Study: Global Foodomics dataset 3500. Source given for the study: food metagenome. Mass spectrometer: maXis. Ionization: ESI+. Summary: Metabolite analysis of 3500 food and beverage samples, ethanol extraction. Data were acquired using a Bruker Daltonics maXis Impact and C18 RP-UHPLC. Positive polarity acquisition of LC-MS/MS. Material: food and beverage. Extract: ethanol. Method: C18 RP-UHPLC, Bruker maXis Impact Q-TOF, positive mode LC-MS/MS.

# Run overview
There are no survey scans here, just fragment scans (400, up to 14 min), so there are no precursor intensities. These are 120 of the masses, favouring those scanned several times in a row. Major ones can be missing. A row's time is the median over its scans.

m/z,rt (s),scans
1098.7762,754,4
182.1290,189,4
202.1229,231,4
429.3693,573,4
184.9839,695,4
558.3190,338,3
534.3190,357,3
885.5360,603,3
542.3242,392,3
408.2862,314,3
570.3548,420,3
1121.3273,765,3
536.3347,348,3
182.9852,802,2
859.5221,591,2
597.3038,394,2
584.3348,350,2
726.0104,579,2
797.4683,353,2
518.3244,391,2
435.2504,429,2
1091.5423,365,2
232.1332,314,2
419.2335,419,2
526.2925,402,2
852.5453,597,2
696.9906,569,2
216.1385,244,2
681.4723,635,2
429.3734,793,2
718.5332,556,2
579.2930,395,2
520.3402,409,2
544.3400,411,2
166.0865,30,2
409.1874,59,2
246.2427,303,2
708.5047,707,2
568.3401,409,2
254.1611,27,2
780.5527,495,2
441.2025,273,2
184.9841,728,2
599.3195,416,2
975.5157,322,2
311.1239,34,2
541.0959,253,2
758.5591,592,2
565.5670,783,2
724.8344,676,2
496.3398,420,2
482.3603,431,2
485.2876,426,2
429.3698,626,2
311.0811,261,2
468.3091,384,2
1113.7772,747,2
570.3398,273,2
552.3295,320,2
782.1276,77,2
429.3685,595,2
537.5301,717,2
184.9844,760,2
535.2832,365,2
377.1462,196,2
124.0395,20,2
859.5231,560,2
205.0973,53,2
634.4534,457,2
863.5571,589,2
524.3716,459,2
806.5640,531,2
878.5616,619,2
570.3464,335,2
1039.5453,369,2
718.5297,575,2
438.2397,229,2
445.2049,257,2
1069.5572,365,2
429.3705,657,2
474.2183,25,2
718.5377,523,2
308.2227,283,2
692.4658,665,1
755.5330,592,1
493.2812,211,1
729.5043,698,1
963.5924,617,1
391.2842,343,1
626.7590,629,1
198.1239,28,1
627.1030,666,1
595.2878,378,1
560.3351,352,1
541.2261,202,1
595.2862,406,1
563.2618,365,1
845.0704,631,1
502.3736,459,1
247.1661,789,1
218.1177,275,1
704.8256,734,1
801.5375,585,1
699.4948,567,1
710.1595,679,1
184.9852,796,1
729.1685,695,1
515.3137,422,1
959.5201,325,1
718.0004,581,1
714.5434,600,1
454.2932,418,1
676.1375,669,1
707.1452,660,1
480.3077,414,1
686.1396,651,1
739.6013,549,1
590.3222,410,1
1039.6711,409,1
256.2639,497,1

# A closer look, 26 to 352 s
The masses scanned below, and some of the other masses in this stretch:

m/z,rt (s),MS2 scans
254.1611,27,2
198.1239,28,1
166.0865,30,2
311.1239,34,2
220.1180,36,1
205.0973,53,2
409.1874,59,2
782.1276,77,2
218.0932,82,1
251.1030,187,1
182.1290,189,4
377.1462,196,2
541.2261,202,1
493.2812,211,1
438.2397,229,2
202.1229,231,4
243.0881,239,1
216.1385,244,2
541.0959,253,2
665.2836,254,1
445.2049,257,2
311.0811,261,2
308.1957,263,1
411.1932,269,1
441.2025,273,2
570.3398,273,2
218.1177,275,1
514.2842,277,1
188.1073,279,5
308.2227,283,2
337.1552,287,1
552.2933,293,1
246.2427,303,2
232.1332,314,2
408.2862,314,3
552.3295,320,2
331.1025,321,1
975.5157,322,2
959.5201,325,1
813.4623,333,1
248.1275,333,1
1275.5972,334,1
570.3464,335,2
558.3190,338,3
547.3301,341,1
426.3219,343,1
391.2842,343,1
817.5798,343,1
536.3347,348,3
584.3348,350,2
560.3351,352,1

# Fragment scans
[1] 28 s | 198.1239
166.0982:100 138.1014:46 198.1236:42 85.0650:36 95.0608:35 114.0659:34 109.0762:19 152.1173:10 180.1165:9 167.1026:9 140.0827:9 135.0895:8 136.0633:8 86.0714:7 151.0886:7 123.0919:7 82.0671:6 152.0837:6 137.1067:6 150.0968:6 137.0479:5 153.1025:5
Ion C9H16N3O2+, likely [M+H]+ of C9H15N3O2; structure open.
Annotated peaks: 85.0650 C5H9O+; 86.0714 C3H8N3+; 95.0608 C5H7N2+; 109.0762 C6H9N2+ (loss of C3H7NO2); 114.0659 C4H8N3O+ (loss of C5H8O); 123.0919 C7H11N2+ (loss of C2H5NO2); 137.1067 C8H13N2+ (loss of CH3NO2); 140.0827 C6H10N3O+ (loss of C3H6O); 153.1025 C8H13N2O+ (loss of CH3NO); 166.0982 C8H12N3O+ (loss of CH4O); 198.1236 C9H16N3O2+ (precursor)

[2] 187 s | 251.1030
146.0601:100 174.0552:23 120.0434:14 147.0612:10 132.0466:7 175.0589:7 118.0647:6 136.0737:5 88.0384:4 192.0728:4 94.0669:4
[M+H]+ of C12H14N2O4, probably 2-acetamido-4-(2-aminophenyl)-4-oxobutanoic acid, CC(=O)NC(CC(=O)c1ccccc1N)C(=O)O. Likely class: Organooxygen compounds.
Ranked candidates for C12H14N2O4 [M+H]+: 2-acetamido-4-(2-aminophenyl)-4-oxobutanoic acid, CC(=O)NC(CC(=O)c1ccccc1N)C(=O)O: 0.84; other: 0.16
Annotated peaks: 118.0647 C8H8N+; 146.0601 C9H8NO+; 174.0552 C10H8NO2+ (loss of C2H7NO2)

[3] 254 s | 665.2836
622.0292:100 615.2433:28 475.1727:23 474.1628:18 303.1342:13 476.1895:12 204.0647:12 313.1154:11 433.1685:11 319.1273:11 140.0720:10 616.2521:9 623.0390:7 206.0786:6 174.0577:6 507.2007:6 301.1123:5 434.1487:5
Ion formula probably C34H41N4O10+.
Annotated peaks: 204.0647 C11H10NO3+; 301.1123 C10H21O10+; 303.1342 C16H19N2O4+; 319.1273 C13H21NO8+•; 433.1685 C17H27N3O10+•; 474.1628 C23H26N2O9+•; 475.1727 C23H27N2O9+; 476.1895 C22H28N4O8+•; 507.2007 C29H31O8+; 615.2433 C33H35N4O8+

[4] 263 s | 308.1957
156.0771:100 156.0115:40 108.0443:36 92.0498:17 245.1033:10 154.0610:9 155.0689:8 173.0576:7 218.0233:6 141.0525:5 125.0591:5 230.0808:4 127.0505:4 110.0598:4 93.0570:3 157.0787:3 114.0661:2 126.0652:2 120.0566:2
By mass alone: 156.0771 C6H10N3O2+, 154.0610 C6H8N3O2+, 108.0443 C6H6NO+, 92.0498 C6H6N+.

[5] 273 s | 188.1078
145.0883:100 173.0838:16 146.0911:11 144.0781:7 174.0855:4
Ion C12H14NO+, likely [M+H]+ of C12H13NO; structure open.
Annotated peaks: 145.0883 C10H11N+•; 173.0838 C11H11NO+•

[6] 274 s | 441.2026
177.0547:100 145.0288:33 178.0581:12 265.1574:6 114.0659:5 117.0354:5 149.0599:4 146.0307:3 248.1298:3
Formula C24H28N2O6, ion [M+H]+. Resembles Diferuloyl putrescine (COc1cc(C=CC(=O)NCCCCNC(=O)C=Cc2ccc(O)c(OC)c2)ccc1O) but not peak for peak; possibly an isomer. Class: Benzenoids / Phenols.
Annotated peaks: 145.0288 C9H5O2+; 149.0599 C9H9O2+; 177.0547 C10H9O3+

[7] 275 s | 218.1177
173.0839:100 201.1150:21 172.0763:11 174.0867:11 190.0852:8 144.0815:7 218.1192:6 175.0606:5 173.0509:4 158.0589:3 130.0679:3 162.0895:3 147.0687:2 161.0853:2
Ion C13H16NO2+, likely [M+H]+ of C13H15NO2; structure open. Likely class: Quinolines and derivatives.
Annotated peaks: 144.0815 C10H10N+ (loss of C3H6O2); 172.0763 C11H10NO+ (loss of C2H6O); 173.0839 C11H11NO+•; 201.1150 C13H15NO+•; 218.1192 C13H16NO2+ (precursor)

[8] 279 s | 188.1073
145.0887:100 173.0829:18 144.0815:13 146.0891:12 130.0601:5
Ion C12H14NO+, likely [M+H]+ of C12H13NO; structure open.
Annotated peaks: 144.0815 C10H10N+ (loss of C2H4O); 145.0887 C10H11N+•; 173.0829 C11H11NO+•

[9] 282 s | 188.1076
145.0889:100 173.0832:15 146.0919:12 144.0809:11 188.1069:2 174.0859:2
Ion C12H14NO+, likely [M+H]+ of C12H13NO; structure open.
Annotated peaks: 144.0809 C10H10N+ (loss of C2H4O); 145.0889 C10H11N+•; 173.0832 C11H11NO+•; 188.1069 C12H14NO+ (precursor)

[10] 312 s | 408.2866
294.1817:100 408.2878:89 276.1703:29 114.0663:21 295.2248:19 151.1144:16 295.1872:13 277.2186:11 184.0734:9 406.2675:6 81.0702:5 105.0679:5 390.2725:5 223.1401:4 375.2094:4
Formula candidates: C22H38N3O4+ 0.70. If right, neutral C22H37N3O4, [M+H]+. If C22H38N3O4+: peaks explained: 294.1817 C15H24N3O3+, 276.1703 C15H22N3O2+, 114.0663 C4H8N3O+, 81.0702 C6H9+.

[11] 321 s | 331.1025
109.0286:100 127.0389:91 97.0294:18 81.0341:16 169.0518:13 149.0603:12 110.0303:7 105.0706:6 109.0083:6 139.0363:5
The ion is C14H19O9+. Likely class: Carboxylic acids and derivatives.
Ranked candidates for C14H20O10 [M+H-H2O]+: CC(=O)OCC1OC(O)C(OC(C)=O)C(OC(C)=O)C1OC(C)=O: 0.18; other: 0.82
Annotated peaks: 81.0341 C5H5O+; 97.0294 C5H5O2+; 105.0706 C8H9+; 109.0286 C6H5O2+; 127.0389 C6H7O3+; 149.0603 C9H9O2+

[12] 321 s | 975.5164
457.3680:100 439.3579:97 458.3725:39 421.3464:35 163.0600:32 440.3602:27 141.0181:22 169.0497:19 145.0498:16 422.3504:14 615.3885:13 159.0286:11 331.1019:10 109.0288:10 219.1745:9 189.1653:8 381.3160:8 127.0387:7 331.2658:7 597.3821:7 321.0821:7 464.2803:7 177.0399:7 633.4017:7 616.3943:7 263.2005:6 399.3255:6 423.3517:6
Ion C48H79O20+, likely [M+H]+ of C48H78O20; structure open.
Annotated peaks: 109.0288 C6H5O2+; 127.0387 C6H7O3+; 141.0181 C6H5O4+; 145.0498 C6H9O4+; 159.0286 C6H7O5+; 163.0600 C6H11O5+; 169.0497 C8H9O4+; 177.0399 C6H9O6+; 219.1745 C15H23O+; 263.2005 C17H27O2+; 321.0821 C12H17O10+; 331.1019 C14H19O9+; 381.3160 C27H41O+; 399.3255 C27H43O2+; 421.3464 C30H45O+; 439.3579 C30H47O2+; 457.3680 C30H49O3+; 615.3885 C36H55O8+; 633.4017 C36H57O9+

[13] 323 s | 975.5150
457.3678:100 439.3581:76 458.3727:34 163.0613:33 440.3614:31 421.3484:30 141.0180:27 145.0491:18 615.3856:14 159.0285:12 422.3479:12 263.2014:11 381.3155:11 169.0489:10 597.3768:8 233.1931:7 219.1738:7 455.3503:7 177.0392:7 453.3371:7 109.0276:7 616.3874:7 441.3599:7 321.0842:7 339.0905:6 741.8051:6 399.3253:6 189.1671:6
Ion C48H79O20+, likely [M+H]+ of C48H78O20; structure open.
Annotated peaks: 109.0276 C6H5O2+; 141.0180 C6H5O4+; 145.0491 C6H9O4+; 159.0285 C6H7O5+; 169.0489 C8H9O4+; 177.0392 C6H9O6+; 219.1738 C15H23O+; 263.2014 C17H27O2+; 381.3155 C27H41O+; 399.3253 C27H43O2+; 439.3581 C30H47O2+; 453.3371 C30H45O3+; 457.3678 C30H49O3+; 597.3768 C36H53O7+

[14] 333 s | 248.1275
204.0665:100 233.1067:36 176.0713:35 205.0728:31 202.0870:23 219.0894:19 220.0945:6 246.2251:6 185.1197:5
Ion C14H18NO3+, likely [M+H]+ of C14H17NO3; structure open.
Annotated peaks: 176.0713 C10H10NO2+ (loss of C4H8O); 202.0870 C12H12NO2+ (loss of C2H6O); 204.0665 C11H10NO3+ (loss of C3H8); 205.0728 C11H11NO3+•; 219.0894 C12H13NO3+•

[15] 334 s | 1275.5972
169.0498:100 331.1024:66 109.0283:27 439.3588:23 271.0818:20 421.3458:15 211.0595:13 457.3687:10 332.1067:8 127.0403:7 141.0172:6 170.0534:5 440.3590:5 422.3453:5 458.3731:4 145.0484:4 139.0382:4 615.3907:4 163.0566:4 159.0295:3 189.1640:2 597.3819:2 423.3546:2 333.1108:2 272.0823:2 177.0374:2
Likely Soyasaponin Af, CC(=O)OCC1OC(OC2C(O)COC(OC3C(O)C(C)(C)CC4C5=CCC6C7(C)CCC(OC8OC(C(=O)O)C(O)C(O)C8OC8OC(CO)C(O)C(O)C8O)C(C)(CO)C7CCC6(C)C5(C)CCC43C)C2O)C(OC(C)=O)C(OC(C)=O)C1OC(C)=O or a close isomer (C61H94O28, [M+H]+). Likely class: Organooxygen compounds.
Annotated peaks: 109.0283 C6H5O2+; 139.0382 C7H7O3+; 169.0498 C8H9O4+; 211.0595 C10H11O5+; 271.0818 C12H15O7+; 331.1024 C14H19O9+; 421.3458 C30H45O+; 439.3588 C30H47O2+; 457.3687 C30H49O3+

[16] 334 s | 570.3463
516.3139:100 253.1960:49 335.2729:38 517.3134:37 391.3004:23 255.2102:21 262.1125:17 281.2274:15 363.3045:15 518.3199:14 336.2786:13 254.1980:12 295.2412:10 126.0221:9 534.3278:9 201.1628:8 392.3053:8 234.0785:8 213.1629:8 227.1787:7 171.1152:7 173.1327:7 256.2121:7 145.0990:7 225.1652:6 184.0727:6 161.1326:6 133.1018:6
Ion C30H52NO7S+, likely [M+H]+ of C30H51NO7S; structure open. Likely class: Steroids and steroid derivatives.
Ranked candidates: CC(C=CC(C)C1CCC2C3C(O)CC4CC(O)CCC4(C)C3CC(O)C12C)C(C)C(=O)NCCS(=O)(=O)O as [M+H]+ (in silico): 0.10; CC(CCC(C)(O)C(C)C(=O)NCCS(=O)(=O)O)C1CCC2C3C(O)CC4CC(O)CCC4(C)C3CC(O)C12C as [M+H-H2O]+ (in silico): 0.04; other: 0.86
Annotated peaks: 126.0221 C2H8NO3S+; 133.1018 C10H13+; 161.1326 C12H17+; 173.1327 C13H17+; 213.1629 C16H21+; 227.1787 C17H23+; 253.1960 C19H25+; 255.2102 C19H27+; 281.2274 C21H29+; 295.2412 C22H31+; 363.3045 C27H39+; 391.3004 C28H39O+; 516.3139 C30H46NO4S+ (loss of 3 H2O)

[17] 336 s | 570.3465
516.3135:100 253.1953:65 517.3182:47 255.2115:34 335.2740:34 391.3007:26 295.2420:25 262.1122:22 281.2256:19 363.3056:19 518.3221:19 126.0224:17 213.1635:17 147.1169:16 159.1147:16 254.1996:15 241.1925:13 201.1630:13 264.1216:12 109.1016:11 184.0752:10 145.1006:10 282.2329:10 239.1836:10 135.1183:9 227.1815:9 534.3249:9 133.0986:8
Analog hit: a known compound | CC(CCC(O)C(C)C(=O)NCCS(=O)(=O)O)C1CCC2C3C(O)CC4CC(O)CCC4(C)C3CC(O)C12C | [M+H-H2O]+ | delta +14.0157 | +CH2. That gives C30H52NO7S+. The link is tentative.
Annotated peaks: 126.0224 C2H8NO3S+; 145.1006 C11H13+; 147.1169 C11H15+; 201.1630 C15H21+; 213.1635 C16H21+; 239.1836 C15H27S+; 253.1953 C19H25+; 255.2115 C19H27+; 281.2256 C21H29+; 295.2420 C22H31+; 363.3056 C27H39+; 391.3007 C28H39O+; 516.3135 C30H46NO4S+ (loss of 3 H2O); 534.3249 C30H48NO5S+ (loss of 2 H2O)

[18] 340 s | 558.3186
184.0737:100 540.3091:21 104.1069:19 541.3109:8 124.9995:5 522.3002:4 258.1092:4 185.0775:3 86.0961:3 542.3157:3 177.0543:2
Ion C28H49NO8P+, likely [M+H]+ of C28H48NO8P; structure open. Likely class: Glycerophospholipids.
Annotated peaks: 104.1069 C5H14NO+; 124.9995 C2H6O4P+; 184.0737 C5H15NO4P+; 540.3091 C28H47NO7P+ (loss of H2O)

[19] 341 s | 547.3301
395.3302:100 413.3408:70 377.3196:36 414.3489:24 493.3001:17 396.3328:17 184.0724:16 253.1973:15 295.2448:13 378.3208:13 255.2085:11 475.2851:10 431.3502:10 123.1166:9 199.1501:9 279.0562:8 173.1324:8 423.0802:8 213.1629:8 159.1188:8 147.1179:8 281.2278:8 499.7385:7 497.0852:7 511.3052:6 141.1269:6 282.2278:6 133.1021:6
Ion C28H51O8S+, likely [M+H]+ of C28H50O8S; structure open.

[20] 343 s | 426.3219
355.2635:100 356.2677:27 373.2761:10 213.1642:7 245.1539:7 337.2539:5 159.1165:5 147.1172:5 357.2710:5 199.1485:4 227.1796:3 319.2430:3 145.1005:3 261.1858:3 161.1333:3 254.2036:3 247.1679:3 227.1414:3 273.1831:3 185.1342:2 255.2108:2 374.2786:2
cholic acid, CC(CCC(=O)O)C1CCC2C3C(O)CC4CC(O)CCC4(C)C3CC(O)C12C or a close isomer (C24H40O5, [M+NH4]+). Likely class: Steroids and steroid derivatives.
Ranked candidates for C24H40O5 [M+NH4]+: cholic acid, CC(CCC(=O)O)C1CCC2C3C(O)CC4CC(O)CCC4(C)C3CC(O)C12C: 0.45; Muricholic acid, CC(CCC(=O)O)C1CCC2C3C(O)C(O)C4CC(O)CCC4(C)C3CCC12C: 0.10; CC(CCC(=O)O)C1C(O)CC2C3C(O)CC4CCCCC4(C)C3CC(O)C21C: 0.07; CC(CCC(=O)O)C1CC(O)C2C3CCC4CC(O)CCC4(C)C3C(O)CC12C: 0.05; 1,3,12-Trihydroxycholan-24-oic acid, CC(CCC(=O)O)C1CCC2C3CCC4CC(O)CC(O)C4(C)C3CC(O)C12C: 0.04; other: 0.29
Annotated peaks: 147.1172 C11H15+; 159.1165 C12H15+; 199.1485 C15H19+; 213.1642 C16H21+; 337.2539 C24H33O+; 355.2635 C24H35O2+

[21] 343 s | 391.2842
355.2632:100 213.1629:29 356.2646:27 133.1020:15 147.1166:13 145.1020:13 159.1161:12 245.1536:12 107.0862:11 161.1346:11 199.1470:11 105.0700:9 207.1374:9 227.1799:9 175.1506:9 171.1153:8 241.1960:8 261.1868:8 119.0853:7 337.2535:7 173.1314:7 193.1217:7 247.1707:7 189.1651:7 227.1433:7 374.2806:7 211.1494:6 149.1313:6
Elutes with scan 20, and the two masses fit one molecule, C24H40O5, as [M+NH4]+ there and [M+H-H2O]+ here. Level 2: cholic acid | C24H40O5 | [M+H-H2O]+ | CC(CCC(=O)O)C1CCC2C3C(O)CC4CC(O)CCC4(C)C3CC(O)C12C Ambiguous: Cygnocholic acid (CC(CCC(=O)O)C1CC(O)C2C3C(O)CC4CC(O)CCC4(C)C3CCC12C) fits too. (Lipids and lipid-like molecules / Steroids and steroid derivatives).
Annotated peaks: 105.0700 C8H9+; 107.0862 C8H11+; 119.0853 C9H11+; 133.1020 C10H13+; 145.1020 C11H13+; 147.1166 C11H15+; 159.1161 C12H15+; 193.1217 C12H17O2+; 207.1374 C13H19O2+; 213.1629 C16H21+; 227.1799 C17H23+; 241.1960 C18H25+; 245.1536 C16H21O2+; 337.2535 C24H33O+ (loss of 3 H2O); 355.2632 C24H35O2+ (loss of 2 H2O)

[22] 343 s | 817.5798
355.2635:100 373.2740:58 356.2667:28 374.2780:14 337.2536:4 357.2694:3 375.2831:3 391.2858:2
Ion formula probably C48H81O10+.
Annotated peaks: 355.2635 C24H35O2+; 373.2740 C24H37O3+

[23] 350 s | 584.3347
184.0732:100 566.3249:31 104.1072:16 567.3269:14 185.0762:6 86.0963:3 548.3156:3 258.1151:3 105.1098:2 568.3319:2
Ion C30H51NO8P+, likely [M+H]+ of C30H50NO8P; structure open. Likely class: Glycerophospholipids.
Annotated peaks: 104.1072 C5H14NO+; 184.0732 C5H15NO4P+; 566.3249 C30H49NO7P+ (loss of H2O)

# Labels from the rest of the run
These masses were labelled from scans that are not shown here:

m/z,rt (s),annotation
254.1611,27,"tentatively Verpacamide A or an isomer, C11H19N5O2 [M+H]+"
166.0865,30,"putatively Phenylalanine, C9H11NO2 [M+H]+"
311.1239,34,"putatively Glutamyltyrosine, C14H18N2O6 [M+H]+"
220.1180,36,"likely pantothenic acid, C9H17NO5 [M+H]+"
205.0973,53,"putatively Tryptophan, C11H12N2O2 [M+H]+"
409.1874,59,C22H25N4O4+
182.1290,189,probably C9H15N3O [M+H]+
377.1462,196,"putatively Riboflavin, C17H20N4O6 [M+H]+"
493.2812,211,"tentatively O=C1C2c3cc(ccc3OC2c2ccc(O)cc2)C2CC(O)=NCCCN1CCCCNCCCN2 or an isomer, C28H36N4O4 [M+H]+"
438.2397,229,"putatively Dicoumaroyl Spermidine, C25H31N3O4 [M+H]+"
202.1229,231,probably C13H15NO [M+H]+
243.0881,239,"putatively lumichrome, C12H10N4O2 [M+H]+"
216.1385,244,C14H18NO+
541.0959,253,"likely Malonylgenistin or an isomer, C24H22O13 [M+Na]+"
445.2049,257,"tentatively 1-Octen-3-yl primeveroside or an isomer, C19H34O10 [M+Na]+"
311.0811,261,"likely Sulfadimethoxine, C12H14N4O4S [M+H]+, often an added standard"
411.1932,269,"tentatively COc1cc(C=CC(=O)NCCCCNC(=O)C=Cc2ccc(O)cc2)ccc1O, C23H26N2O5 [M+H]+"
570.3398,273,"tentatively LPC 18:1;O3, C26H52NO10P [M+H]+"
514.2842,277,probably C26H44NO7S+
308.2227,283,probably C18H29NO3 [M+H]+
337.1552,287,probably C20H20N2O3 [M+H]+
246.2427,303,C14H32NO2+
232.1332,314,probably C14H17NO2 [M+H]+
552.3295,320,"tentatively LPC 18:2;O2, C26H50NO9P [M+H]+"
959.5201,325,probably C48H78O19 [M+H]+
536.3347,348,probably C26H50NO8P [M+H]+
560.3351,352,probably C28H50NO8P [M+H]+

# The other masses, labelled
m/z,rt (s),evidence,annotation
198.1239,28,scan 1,probably C9H15N3O2 [M+H]+
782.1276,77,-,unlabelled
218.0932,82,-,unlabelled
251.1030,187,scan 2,"likely 2-acetamido-4-(2-aminophenyl)-4-oxobutanoic acid, C12H14N2O4 [M+H]+"
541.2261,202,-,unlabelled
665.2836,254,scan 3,tentatively C34H41N4O10+
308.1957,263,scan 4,unlabelled
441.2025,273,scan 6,"tentatively Diferuloyl putrescine or an isomer, C24H28N2O6 [M+H]+"
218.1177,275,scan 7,probably C13H15NO2 [M+H]+
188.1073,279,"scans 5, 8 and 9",probably C12H13NO [M+H]+
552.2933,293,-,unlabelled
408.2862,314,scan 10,unlabelled
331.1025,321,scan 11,C14H19O9+
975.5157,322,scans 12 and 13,probably C48H78O20 [M+H]+
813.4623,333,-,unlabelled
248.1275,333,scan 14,probably C14H17NO3 [M+H]+
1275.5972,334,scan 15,"likely Soyasaponin Af or an isomer, C61H94O28 [M+H]+"
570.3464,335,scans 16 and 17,probably C30H51NO7S [M+H]+
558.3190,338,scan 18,probably C28H48NO8P [M+H]+
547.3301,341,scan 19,probably C28H50O8S [M+H]+
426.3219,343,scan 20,"cholic acid or an isomer, C24H40O5 [M+NH4]+"
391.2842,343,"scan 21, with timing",probably [M+H-H2O]+ of the molecule that gives 426.3219 (cholic acid or an isomer)
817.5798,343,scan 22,tentatively C48H81O10+
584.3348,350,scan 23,probably C30H50NO8P [M+H]+

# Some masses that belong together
- At 343 s, 2 masses probably come from one molecule, cholic acid or an isomer (C24H40O5): 426.3219 [M+NH4]+ and 391.2842 [M+H-H2O]+.